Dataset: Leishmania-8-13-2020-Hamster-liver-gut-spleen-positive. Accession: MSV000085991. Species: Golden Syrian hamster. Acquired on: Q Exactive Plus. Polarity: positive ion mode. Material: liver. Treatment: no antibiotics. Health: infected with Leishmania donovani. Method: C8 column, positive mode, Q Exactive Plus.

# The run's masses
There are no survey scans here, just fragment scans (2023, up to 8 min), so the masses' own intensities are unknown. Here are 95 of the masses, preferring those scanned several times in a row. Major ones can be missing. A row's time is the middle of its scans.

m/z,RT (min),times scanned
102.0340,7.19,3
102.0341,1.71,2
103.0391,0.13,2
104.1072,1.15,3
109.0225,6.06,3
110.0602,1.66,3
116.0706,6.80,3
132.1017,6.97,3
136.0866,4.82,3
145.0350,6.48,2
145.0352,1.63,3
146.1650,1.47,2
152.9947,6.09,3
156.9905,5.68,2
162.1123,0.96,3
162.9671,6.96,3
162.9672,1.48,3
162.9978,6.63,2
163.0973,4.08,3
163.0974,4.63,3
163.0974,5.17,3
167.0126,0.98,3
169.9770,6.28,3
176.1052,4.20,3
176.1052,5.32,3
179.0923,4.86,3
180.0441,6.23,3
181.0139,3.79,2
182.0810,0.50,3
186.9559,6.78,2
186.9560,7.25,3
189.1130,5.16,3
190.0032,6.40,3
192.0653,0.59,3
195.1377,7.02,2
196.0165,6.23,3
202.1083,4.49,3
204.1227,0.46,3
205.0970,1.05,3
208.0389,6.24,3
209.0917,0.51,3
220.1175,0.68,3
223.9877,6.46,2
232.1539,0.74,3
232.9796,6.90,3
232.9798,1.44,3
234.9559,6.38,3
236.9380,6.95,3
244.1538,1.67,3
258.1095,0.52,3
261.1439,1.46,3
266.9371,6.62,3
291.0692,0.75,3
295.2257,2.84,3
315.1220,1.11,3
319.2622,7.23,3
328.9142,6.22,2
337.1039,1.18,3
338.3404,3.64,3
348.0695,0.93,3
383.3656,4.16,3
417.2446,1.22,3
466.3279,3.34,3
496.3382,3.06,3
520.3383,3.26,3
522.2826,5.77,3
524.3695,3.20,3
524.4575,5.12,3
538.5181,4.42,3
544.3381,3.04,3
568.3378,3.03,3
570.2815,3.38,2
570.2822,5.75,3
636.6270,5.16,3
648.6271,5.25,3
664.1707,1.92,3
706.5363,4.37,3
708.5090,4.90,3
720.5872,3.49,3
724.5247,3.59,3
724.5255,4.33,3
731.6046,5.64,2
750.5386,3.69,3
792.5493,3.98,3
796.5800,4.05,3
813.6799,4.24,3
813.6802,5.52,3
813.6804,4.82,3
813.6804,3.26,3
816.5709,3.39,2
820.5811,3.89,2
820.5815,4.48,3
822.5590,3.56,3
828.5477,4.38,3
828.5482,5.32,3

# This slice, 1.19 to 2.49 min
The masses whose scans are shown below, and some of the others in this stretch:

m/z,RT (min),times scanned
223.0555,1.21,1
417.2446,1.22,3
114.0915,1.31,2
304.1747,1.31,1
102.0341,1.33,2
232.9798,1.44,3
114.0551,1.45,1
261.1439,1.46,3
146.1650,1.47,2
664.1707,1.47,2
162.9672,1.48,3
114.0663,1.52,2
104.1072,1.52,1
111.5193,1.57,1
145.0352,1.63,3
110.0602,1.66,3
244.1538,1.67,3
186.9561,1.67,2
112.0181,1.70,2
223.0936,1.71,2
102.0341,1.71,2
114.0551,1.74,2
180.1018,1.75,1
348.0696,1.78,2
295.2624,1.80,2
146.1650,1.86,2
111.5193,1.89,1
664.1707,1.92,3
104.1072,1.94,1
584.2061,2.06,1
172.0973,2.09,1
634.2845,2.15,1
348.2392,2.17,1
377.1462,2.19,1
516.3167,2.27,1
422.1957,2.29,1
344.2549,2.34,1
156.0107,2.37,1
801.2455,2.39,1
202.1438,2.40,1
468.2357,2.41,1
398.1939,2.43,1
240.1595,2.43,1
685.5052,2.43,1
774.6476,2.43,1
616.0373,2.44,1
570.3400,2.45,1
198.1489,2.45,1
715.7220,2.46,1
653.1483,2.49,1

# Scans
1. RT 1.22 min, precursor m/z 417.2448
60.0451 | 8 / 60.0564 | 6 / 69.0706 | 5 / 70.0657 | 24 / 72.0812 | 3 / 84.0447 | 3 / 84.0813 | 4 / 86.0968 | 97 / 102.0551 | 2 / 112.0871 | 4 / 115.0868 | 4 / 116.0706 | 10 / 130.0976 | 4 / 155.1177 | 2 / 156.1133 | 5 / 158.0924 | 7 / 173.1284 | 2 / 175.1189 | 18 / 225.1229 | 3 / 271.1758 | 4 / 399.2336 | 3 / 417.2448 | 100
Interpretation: Ion C17H33N6O6+, likely [M+H]+ of C17H32N6O6; structure open.
Peaks: m/z 417.2448 C17H33N6O6+ (precursor); m/z 271.1758 C12H23N4O3+; m/z 175.1189 C6H15N4O2+; m/z 158.0924 C6H12N3O2+; m/z 156.1133 C7H14N3O+; m/z 116.0706 C5H10NO2+; m/z 115.0868 C5H11N2O+; m/z 112.0871 C5H10N3+; m/z 86.0968 C5H12N+; m/z 84.0813 C5H10N+; m/z 70.0657 C4H8N+; m/z 69.0706 C5H9+; m/z 60.0451 C2H6NO+

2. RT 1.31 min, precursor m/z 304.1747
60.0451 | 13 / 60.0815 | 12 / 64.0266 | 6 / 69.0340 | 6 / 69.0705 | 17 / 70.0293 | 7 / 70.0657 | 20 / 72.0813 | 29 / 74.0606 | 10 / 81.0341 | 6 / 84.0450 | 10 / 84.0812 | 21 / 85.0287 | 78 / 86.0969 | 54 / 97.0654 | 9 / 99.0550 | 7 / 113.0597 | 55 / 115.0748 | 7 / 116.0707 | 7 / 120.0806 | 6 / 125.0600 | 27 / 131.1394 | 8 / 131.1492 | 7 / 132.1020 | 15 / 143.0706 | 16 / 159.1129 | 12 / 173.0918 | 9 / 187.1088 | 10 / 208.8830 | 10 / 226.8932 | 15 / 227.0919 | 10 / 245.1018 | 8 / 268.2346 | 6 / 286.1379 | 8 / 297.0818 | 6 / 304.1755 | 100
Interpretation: Level 3: CAR 7:1;O2 | C14H25NO6 | [M+H]+.
Peaks: m/z 304.1755 C14H26NO6+ (precursor); m/z 245.1018 C11H17O6+; m/z 227.0919 C11H15O5+; m/z 143.0706 C7H11O3+; m/z 132.1020 C6H14NO2+; m/z 125.0600 C7H9O2+; m/z 120.0806 C8H10N+; m/z 116.0707 C5H10NO2+; m/z 115.0748 C6H11O2+; m/z 113.0597 C6H9O2+; m/z 97.0654 C6H9O+; m/z 86.0969 C5H12N+; m/z 85.0287 C4H5O2+; m/z 84.0812 C5H10N+; m/z 84.0450 C4H6NO+; m/z 81.0341 C5H5O+; m/z 74.0606 C3H8NO+; m/z 72.0813 C4H10N+; m/z 70.0657 C4H8N+; m/z 70.0293 C3H4NO+; m/z 69.0705 C5H9+; m/z 69.0340 C4H5O+; m/z 60.0815 C3H10N+; m/z 60.0451 C2H6NO+

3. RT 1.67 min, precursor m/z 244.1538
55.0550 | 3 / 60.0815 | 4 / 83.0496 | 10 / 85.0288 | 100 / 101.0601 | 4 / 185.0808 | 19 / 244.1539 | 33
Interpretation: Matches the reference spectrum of CAR 5:1: C12H22NO4, ion [M]+.
Peaks: m/z 244.1539 C12H22NO4+ (precursor); m/z 185.0808 C9H13O4+; m/z 101.0601 C5H9O2+; m/z 85.0288 C4H5O2+; m/z 83.0496 C5H7O+; m/z 60.0815 C3H10N+; m/z 55.0550 C4H7+

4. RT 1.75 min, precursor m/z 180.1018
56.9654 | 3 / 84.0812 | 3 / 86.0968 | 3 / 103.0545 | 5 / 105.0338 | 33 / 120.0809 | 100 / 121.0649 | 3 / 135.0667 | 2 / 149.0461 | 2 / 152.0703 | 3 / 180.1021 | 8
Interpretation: Ion C10H14NO2+, likely [M+H]+ of C10H13NO2; structure open.
Structure candidates for C10H13NO2 [M+H]+, most likely first: Methyl l-phenylalaninate, COC(=O)C(N)Cc1ccccc1, p=0.27; other, p=0.73
Peaks: m/z 180.1021 C10H14NO2+ (precursor); m/z 120.0809 C8H10N+; m/z 105.0338 C7H5O+; m/z 103.0545 C8H7+

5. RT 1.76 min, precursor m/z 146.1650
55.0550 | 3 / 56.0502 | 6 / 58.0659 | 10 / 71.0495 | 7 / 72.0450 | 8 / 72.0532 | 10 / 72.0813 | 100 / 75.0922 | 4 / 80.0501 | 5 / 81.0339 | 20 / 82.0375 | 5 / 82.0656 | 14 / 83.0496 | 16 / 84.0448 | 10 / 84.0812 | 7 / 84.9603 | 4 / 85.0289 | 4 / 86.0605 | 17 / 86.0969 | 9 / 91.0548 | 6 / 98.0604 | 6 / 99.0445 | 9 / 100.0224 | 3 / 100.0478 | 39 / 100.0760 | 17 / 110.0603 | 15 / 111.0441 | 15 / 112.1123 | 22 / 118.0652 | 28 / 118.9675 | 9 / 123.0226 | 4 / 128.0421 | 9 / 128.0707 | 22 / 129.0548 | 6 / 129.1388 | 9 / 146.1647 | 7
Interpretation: [M+H]+ of C7H19N3, probably spermidine, NCCCCNCCCN. Some main peaks are unassigned, so the spectrum may be mixed.

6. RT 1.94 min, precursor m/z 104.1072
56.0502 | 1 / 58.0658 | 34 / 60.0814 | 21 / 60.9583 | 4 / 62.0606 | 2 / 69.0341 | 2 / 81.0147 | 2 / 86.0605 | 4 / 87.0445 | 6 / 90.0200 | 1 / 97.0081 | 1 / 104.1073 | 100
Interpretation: Ion formula C5H14NO+; adduct and structure open. Likely class: Organonitrogen compounds.
Peaks: m/z 104.1073 C5H14NO+ (precursor); m/z 62.0606 C2H8NO+; m/z 60.0814 C3H10N+; m/z 58.0658 C3H8N+

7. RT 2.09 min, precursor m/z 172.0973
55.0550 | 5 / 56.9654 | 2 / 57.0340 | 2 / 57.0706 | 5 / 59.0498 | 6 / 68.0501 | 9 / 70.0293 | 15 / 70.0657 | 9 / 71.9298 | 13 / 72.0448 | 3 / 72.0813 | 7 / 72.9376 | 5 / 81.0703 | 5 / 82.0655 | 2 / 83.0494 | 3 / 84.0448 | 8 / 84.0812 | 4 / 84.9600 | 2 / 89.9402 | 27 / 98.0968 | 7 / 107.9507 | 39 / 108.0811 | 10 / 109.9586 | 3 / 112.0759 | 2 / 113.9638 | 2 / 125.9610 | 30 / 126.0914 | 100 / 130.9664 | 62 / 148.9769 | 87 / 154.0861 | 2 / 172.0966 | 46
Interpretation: Ion formula C8H14NO3+; adduct and structure open. Some main peaks are unassigned, so the spectrum may be mixed.

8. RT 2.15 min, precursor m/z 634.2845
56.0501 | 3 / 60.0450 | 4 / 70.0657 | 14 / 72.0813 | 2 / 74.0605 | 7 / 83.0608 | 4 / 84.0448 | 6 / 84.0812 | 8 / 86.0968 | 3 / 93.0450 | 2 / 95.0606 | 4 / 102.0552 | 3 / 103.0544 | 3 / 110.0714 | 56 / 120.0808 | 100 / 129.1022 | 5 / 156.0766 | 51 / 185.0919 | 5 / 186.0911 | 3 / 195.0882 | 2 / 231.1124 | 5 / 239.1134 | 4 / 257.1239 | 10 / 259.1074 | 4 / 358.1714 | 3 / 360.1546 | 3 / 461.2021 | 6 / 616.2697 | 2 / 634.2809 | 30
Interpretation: Ion C28H40N7O10+, likely [M+H]+ of C28H39N7O10; structure open.
Structure candidates for C28H39N7O10 [M+H]+, most likely first: CC(=O)NC(CO)C(=O)NC(Cc1ccccc1)C(=O)NC(C(=O)NC(C(=O)NC(Cc1cnc[nH]1)C(=O)O)C(C)O)C(C)O (in silico), p=0.17; other, p=0.83
Peaks: m/z 634.2809 C28H40N7O10+ (precursor); m/z 185.0919 C8H13N2O3+; m/z 156.0766 C6H10N3O2+; m/z 129.1022 C6H13N2O+; m/z 120.0808 C8H10N+; m/z 110.0714 C5H8N3+; m/z 95.0606 C5H7N2+; m/z 84.0812 C5H10N+; m/z 84.0448 C4H6NO+; m/z 74.0605 C3H8NO+; m/z 70.0657 C4H8N+

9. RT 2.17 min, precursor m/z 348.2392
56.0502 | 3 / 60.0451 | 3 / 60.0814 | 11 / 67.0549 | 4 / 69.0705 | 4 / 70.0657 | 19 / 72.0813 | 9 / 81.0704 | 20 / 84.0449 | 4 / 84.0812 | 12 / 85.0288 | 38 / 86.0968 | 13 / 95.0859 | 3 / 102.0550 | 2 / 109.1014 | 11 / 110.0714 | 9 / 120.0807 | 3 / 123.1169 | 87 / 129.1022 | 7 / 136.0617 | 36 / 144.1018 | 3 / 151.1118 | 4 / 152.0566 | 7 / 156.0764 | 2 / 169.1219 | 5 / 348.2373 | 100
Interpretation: Ranked ion formulas (unconfirmed): C18H30N5O2+, score 0.15. Low-mass fragments fit 123.1169 C9H15+, 110.0714 C5H8N3+, 109.1014 C8H13+, 86.0968 C5H12N+, 85.0288 C4H5O2+, 84.0812 C5H10N+, 81.0704 C6H9+, 72.0813 C4H10N+, 70.0657 C4H8N+, 60.0814 C3H10N+. Commonly read as 85.0288 (the acylcarnitine marker), 70.0657 (proline immonium), though other structures fit.

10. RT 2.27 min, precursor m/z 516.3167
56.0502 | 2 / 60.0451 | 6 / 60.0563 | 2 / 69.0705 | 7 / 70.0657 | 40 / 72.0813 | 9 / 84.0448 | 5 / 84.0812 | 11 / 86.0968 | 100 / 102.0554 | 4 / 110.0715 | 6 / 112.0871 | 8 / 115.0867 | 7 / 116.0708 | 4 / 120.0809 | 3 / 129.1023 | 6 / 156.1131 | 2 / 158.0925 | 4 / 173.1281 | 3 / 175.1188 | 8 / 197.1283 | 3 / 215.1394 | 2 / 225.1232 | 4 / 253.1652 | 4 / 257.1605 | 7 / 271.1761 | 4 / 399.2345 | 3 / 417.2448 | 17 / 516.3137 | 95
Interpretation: Ranked ion formulas (unconfirmed): C27H42N5O5+, score 0.37. Low-mass fragments fit 115.0867 C5H11N2O+, 112.0871 C5H10N3+, 110.0715 C5H8N3+, 86.0968 C5H12N+, 84.0812 C5H10N+, 72.0813 C4H10N+, 70.0657 C4H8N+, 69.0705 C5H9+, 60.0451 C2H6NO+. Commonly read as 86.0968 (leucine or isoleucine immonium), 70.0657 (proline immonium), though other structures fit.

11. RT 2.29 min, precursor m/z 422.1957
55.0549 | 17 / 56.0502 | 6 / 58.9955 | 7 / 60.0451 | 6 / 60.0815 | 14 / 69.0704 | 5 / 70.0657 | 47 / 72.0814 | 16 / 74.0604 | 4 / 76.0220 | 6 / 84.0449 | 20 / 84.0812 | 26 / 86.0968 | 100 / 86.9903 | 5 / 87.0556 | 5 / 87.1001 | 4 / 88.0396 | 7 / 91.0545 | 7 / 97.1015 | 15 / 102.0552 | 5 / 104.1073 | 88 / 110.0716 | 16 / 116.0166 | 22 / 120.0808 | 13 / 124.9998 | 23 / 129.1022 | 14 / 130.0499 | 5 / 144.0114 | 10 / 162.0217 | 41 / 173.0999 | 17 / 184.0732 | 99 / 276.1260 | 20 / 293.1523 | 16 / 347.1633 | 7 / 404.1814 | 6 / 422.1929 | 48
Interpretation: Low-mass fragments fit 130.0499 C5H8NO3+, 120.0808 C8H10N+, 104.1073 C5H14NO+, 97.1015 C7H13+, 91.0545 C7H7+, 88.0396 C3H6NO2+, 86.0968 C5H12N+, 84.0812 C5H10N+, 84.0449 C4H6NO+, 72.0814 C4H10N+, 70.0657 C4H8N+, 69.0704 C5H9+, 60.0815 C3H10N+, 60.0451 C2H6NO+, 56.0502 C3H6N+, 55.0549 C4H7+. Commonly read as 104.1073 (choline), 84.0812 (lysine or pipecolate immonium), 84.0449 (glutamate or glutamine fragment), though other structures fit.

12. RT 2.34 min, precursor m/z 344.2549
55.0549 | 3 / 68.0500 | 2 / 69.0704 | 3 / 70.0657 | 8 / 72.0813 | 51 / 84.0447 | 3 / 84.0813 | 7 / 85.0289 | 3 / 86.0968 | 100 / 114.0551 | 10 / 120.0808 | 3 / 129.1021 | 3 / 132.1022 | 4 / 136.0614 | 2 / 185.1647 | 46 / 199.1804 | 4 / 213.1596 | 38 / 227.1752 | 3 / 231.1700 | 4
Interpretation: Ion C17H34N3O4+, likely [M+H]+ of C17H33N3O4; structure open.
Structure candidates for C17H33N3O4 [M+H]+, most likely first: Val-Ile-Ile, CCC(C)C(NC(=O)C(NC(=O)C(N)C(C)C)C(C)CC)C(=O)O, p=0.06; Val-Ile-Leu, CCC(C)C(NC(=O)C(N)C(C)C)C(=O)NC(CC(C)C)C(=O)O, p=0.04; Val-Leu-Ile, CCC(C)C(NC(=O)C(CC(C)C)NC(=O)C(N)C(C)C)C(=O)O, p=0.03; other, p=0.87
Peaks: m/z 231.1700 C11H23N2O3+; m/z 213.1596 C11H21N2O2+; m/z 199.1804 C11H23N2O+; m/z 185.1647 C10H21N2O+; m/z 114.0551 C5H8NO2+; m/z 86.0968 C5H12N+; m/z 84.0813 C5H10N+; m/z 72.0813 C4H10N+; m/z 70.0657 C4H8N+

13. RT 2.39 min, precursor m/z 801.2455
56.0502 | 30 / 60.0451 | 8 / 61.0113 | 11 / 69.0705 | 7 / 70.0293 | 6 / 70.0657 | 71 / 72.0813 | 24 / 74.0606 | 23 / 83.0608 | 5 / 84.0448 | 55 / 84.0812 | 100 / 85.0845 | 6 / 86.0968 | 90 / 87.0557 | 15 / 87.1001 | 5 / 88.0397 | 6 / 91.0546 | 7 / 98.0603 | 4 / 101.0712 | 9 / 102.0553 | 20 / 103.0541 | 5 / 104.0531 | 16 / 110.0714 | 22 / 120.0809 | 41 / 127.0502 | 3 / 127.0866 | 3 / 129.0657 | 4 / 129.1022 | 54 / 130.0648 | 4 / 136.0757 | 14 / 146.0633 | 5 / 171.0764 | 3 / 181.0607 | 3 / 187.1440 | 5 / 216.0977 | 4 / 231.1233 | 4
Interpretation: Low-mass fragments fit 120.0809 C8H10N+, 110.0714 C5H8N3+, 102.0553 C4H8NO2+, 101.0712 C4H9N2O+, 91.0546 C7H7+, 88.0397 C3H6NO2+, 87.0557 C3H7N2O+, 86.0968 C5H12N+, 84.0812 C5H10N+, 84.0448 C4H6NO+, 83.0608 C4H7N2+, 74.0606 C3H8NO+, 72.0813 C4H10N+, 70.0657 C4H8N+, 70.0293 C3H4NO+, 69.0705 C5H9+, 60.0451 C2H6NO+, 56.0502 C3H6N+. Commonly read as 120.0809 (phenylalanine immonium), 110.0714 (histidine immonium), 86.0968 (leucine or isoleucine immonium), though other structures fit.

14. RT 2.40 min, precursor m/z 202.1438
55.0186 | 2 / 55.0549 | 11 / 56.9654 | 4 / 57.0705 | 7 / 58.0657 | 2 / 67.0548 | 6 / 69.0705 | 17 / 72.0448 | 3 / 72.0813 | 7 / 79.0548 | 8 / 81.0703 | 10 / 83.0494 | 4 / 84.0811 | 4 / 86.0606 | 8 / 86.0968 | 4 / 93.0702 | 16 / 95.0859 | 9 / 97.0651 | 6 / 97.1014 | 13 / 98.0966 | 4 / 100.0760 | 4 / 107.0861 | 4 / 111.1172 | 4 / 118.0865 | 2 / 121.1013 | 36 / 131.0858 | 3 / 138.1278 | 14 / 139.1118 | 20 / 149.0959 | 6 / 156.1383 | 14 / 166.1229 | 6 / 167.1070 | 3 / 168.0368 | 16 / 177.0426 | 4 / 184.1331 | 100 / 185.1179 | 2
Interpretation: Tentatively 10-amino-10-oxodecanoic acid, NC(=O)CCCCCCCCC(=O)O (C10H19NO3, [M+H]+).
Structure candidates for C10H19NO3 [M+H]+, most likely first: 10-amino-10-oxodecanoic acid, NC(=O)CCCCCCCCC(=O)O, p=0.59; 8-amino-3,6-dimethyl-8-oxooctanoic acid, CC(CCC(C)CC(=O)O)CC(N)=O, p=0.08; other, p=0.33
Peaks: m/z 184.1331 C10H18NO2+; m/z 166.1229 C10H16NO+; m/z 156.1383 C9H18NO+; m/z 149.0959 C10H13O+; m/z 139.1118 C9H15O+; m/z 138.1278 C9H16N+; m/z 121.1013 C9H13+; m/z 100.0760 C5H10NO+; m/z 97.1014 C7H13+; m/z 97.0651 C6H9O+; m/z 95.0859 C7H11+; m/z 93.0702 C7H9+; m/z 86.0606 C4H8NO+; m/z 81.0703 C6H9+; m/z 79.0548 C6H7+; m/z 72.0813 C4H10N+; m/z 69.0705 C5H9+; m/z 67.0548 C5H7+; m/z 57.0705 C4H9+; m/z 55.0549 C4H7+

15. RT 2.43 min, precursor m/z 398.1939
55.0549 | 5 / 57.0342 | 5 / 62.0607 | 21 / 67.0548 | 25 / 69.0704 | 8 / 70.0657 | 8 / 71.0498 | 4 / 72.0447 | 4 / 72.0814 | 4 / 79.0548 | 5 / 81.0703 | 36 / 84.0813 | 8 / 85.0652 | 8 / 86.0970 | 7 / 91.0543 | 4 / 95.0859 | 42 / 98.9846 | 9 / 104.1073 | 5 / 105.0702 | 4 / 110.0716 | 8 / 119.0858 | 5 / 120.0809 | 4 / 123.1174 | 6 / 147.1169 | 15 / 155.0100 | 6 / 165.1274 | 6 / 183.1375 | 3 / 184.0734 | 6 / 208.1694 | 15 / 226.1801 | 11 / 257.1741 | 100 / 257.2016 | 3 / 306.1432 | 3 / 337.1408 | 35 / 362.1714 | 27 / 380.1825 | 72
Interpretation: Ranked ion formulas (unconfirmed): C16H33NO8P+, score 0.27. Low-mass fragments fit 147.1169 C11H15+, 123.1174 C9H15+, 119.0858 C9H11+, 95.0859 C7H11+, 86.0970 C5H12N+, 85.0652 C5H9O+, 84.0813 C5H10N+, 81.0703 C6H9+, 70.0657 C4H8N+, 69.0704 C5H9+, 67.0548 C5H7+, 62.0607 C2H8NO+.

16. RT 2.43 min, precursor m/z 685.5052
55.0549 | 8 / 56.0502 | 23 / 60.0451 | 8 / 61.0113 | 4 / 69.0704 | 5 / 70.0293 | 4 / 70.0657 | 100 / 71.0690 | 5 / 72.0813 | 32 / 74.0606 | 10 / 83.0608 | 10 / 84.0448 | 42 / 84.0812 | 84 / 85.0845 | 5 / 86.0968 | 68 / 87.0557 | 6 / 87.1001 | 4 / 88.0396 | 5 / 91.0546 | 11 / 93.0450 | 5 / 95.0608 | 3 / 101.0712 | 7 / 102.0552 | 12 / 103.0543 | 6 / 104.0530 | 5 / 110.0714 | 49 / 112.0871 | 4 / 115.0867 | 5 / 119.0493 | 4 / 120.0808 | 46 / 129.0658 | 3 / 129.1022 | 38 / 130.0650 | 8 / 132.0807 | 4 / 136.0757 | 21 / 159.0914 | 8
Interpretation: Low-mass fragments fit 159.0914 C10H11N2+, 130.0650 C9H8N+, 120.0808 C8H10N+, 110.0714 C5H8N3+, 103.0543 C8H7+, 102.0552 C4H8NO2+, 101.0712 C4H9N2O+, 93.0450 C5H5N2+, 91.0546 C7H7+, 87.0557 C3H7N2O+, 86.0968 C5H12N+, 84.0812 C5H10N+, 84.0448 C4H6NO+, 83.0608 C4H7N2+, 74.0606 C3H8NO+, 72.0813 C4H10N+, 70.0657 C4H8N+, 69.0704 C5H9+, 60.0451 C2H6NO+, 56.0502 C3H6N+, 55.0549 C4H7+. Commonly read as 120.0808 (phenylalanine immonium), 110.0714 (histidine immonium), 86.0968 (leucine or isoleucine immonium), though other structures fit.

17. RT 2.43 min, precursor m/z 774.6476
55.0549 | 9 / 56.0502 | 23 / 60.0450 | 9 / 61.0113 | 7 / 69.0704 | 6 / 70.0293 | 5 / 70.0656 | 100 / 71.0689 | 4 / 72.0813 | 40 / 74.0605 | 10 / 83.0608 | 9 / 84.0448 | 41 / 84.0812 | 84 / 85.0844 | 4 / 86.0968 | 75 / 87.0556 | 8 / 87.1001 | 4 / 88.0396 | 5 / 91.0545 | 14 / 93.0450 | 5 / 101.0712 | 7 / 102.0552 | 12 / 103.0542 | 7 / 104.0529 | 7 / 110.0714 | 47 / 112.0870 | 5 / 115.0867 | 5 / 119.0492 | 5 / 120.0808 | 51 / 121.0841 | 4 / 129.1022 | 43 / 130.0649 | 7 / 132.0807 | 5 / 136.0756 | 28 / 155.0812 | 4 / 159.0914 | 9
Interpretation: Low-mass fragments fit 159.0914 C10H11N2+, 132.0807 C9H10N+, 130.0649 C9H8N+, 120.0808 C8H10N+, 112.0870 C5H10N3+, 110.0714 C5H8N3+, 103.0542 C8H7+, 102.0552 C4H8NO2+, 101.0712 C4H9N2O+, 93.0450 C5H5N2+, 91.0545 C7H7+, 88.0396 C3H6NO2+, 87.0556 C3H7N2O+, 86.0968 C5H12N+, 84.0812 C5H10N+, 84.0448 C4H6NO+, 83.0608 C4H7N2+, 74.0605 C3H8NO+, 72.0813 C4H10N+, 70.0656 C4H8N+, 69.0704 C5H9+, 60.0450 C2H6NO+, 56.0502 C3H6N+, 55.0549 C4H7+. Commonly read as 120.0808 (phenylalanine immonium), 110.0714 (histidine immonium), 86.0968 (leucine or isoleucine immonium), though other structures fit.

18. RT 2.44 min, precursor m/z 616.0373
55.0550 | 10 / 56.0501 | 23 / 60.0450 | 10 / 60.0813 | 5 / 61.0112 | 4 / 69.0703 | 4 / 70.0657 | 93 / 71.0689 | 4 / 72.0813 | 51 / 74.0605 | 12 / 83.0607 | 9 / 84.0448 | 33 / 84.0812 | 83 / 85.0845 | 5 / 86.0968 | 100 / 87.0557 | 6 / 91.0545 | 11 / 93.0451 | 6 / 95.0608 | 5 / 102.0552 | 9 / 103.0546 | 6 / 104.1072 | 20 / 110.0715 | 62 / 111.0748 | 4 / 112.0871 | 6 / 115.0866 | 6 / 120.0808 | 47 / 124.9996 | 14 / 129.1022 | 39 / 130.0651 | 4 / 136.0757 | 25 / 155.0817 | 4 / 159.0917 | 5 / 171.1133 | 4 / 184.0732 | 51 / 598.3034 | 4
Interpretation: Low-mass fragments fit 120.0808 C8H10N+, 115.0866 C5H11N2O+, 112.0871 C5H10N3+, 110.0715 C5H8N3+, 104.1072 C5H14NO+, 103.0546 C8H7+, 102.0552 C4H8NO2+, 93.0451 C5H5N2+, 91.0545 C7H7+, 87.0557 C3H7N2O+, 86.0968 C5H12N+, 84.0812 C5H10N+, 84.0448 C4H6NO+, 83.0607 C4H7N2+, 74.0605 C3H8NO+, 72.0813 C4H10N+, 70.0657 C4H8N+, 60.0450 C2H6NO+, 56.0501 C3H6N+, 55.0550 C4H7+. Commonly read as 120.0808 (phenylalanine immonium), 110.0715 (histidine immonium), 104.1072 (choline), though other structures fit.

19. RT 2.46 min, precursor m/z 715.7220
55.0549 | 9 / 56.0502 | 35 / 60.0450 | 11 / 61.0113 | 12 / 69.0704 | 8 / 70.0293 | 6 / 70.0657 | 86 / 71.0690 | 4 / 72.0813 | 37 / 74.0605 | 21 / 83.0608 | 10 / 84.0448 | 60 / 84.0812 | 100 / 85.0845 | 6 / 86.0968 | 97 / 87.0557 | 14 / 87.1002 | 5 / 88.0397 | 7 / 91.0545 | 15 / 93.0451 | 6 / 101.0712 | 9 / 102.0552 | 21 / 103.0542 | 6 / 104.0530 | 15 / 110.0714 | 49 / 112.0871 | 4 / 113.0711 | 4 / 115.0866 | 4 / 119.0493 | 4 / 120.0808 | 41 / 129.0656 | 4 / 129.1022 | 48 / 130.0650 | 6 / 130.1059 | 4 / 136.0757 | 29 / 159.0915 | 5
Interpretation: Low-mass fragments fit 130.0650 C9H8N+, 120.0808 C8H10N+, 110.0714 C5H8N3+, 103.0542 C8H7+, 102.0552 C4H8NO2+, 101.0712 C4H9N2O+, 93.0451 C5H5N2+, 91.0545 C7H7+, 88.0397 C3H6NO2+, 87.0557 C3H7N2O+, 86.0968 C5H12N+, 84.0812 C5H10N+, 84.0448 C4H6NO+, 83.0608 C4H7N2+, 74.0605 C3H8NO+, 72.0813 C4H10N+, 70.0657 C4H8N+, 70.0293 C3H4NO+, 69.0704 C5H9+, 60.0450 C2H6NO+, 56.0502 C3H6N+, 55.0549 C4H7+. Commonly read as 120.0808 (phenylalanine immonium), 110.0714 (histidine immonium), 86.0968 (leucine or isoleucine immonium), though other structures fit.

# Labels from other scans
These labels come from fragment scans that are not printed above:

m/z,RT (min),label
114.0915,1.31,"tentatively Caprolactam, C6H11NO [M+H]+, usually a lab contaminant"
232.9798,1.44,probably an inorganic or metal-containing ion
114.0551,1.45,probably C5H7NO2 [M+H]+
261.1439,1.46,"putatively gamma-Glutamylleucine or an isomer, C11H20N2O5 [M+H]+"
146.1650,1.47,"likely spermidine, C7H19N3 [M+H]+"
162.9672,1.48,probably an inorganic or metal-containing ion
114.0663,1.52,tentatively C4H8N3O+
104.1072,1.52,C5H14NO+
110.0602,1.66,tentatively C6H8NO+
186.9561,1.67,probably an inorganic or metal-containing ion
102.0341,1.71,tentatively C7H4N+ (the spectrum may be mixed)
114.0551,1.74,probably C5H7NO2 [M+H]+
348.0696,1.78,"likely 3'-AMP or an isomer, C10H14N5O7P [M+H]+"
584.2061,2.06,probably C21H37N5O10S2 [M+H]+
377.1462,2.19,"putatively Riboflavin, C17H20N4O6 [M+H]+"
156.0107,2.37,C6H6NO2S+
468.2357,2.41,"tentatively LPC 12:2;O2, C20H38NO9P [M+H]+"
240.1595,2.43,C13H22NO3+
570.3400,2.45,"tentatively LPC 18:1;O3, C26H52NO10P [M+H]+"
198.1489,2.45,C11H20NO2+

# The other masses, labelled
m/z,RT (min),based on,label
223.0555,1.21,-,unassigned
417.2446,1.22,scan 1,probably C17H32N6O6 [M+H]+
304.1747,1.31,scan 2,"CAR 7:1;O2, C14H25NO6 [M+H]+"
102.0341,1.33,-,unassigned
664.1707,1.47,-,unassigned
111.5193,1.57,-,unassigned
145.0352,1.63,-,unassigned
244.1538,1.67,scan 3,"putatively CAR 5:1, C12H22NO4 [M]+"
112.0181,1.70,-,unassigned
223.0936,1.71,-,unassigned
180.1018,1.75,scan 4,probably C10H13NO2 [M+H]+
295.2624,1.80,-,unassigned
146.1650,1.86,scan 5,"likely spermidine, C7H19N3 [M+H]+ (the spectrum may be mixed)"
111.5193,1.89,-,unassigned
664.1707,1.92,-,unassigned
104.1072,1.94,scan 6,C5H14NO+
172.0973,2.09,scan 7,probably C8H14NO3+ (the spectrum may be mixed)
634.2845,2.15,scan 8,probably C28H39N7O10 [M+H]+
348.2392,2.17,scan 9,unassigned
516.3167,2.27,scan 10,unassigned
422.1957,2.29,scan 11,unassigned
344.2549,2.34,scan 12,probably C17H33N3O4 [M+H]+
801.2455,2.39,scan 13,unassigned
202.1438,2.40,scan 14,"tentatively 10-amino-10-oxodecanoic acid, C10H19NO3 [M+H]+"
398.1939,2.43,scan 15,unassigned
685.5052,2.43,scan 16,unassigned
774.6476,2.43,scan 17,unassigned
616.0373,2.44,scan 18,unassigned
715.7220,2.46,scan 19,unassigned
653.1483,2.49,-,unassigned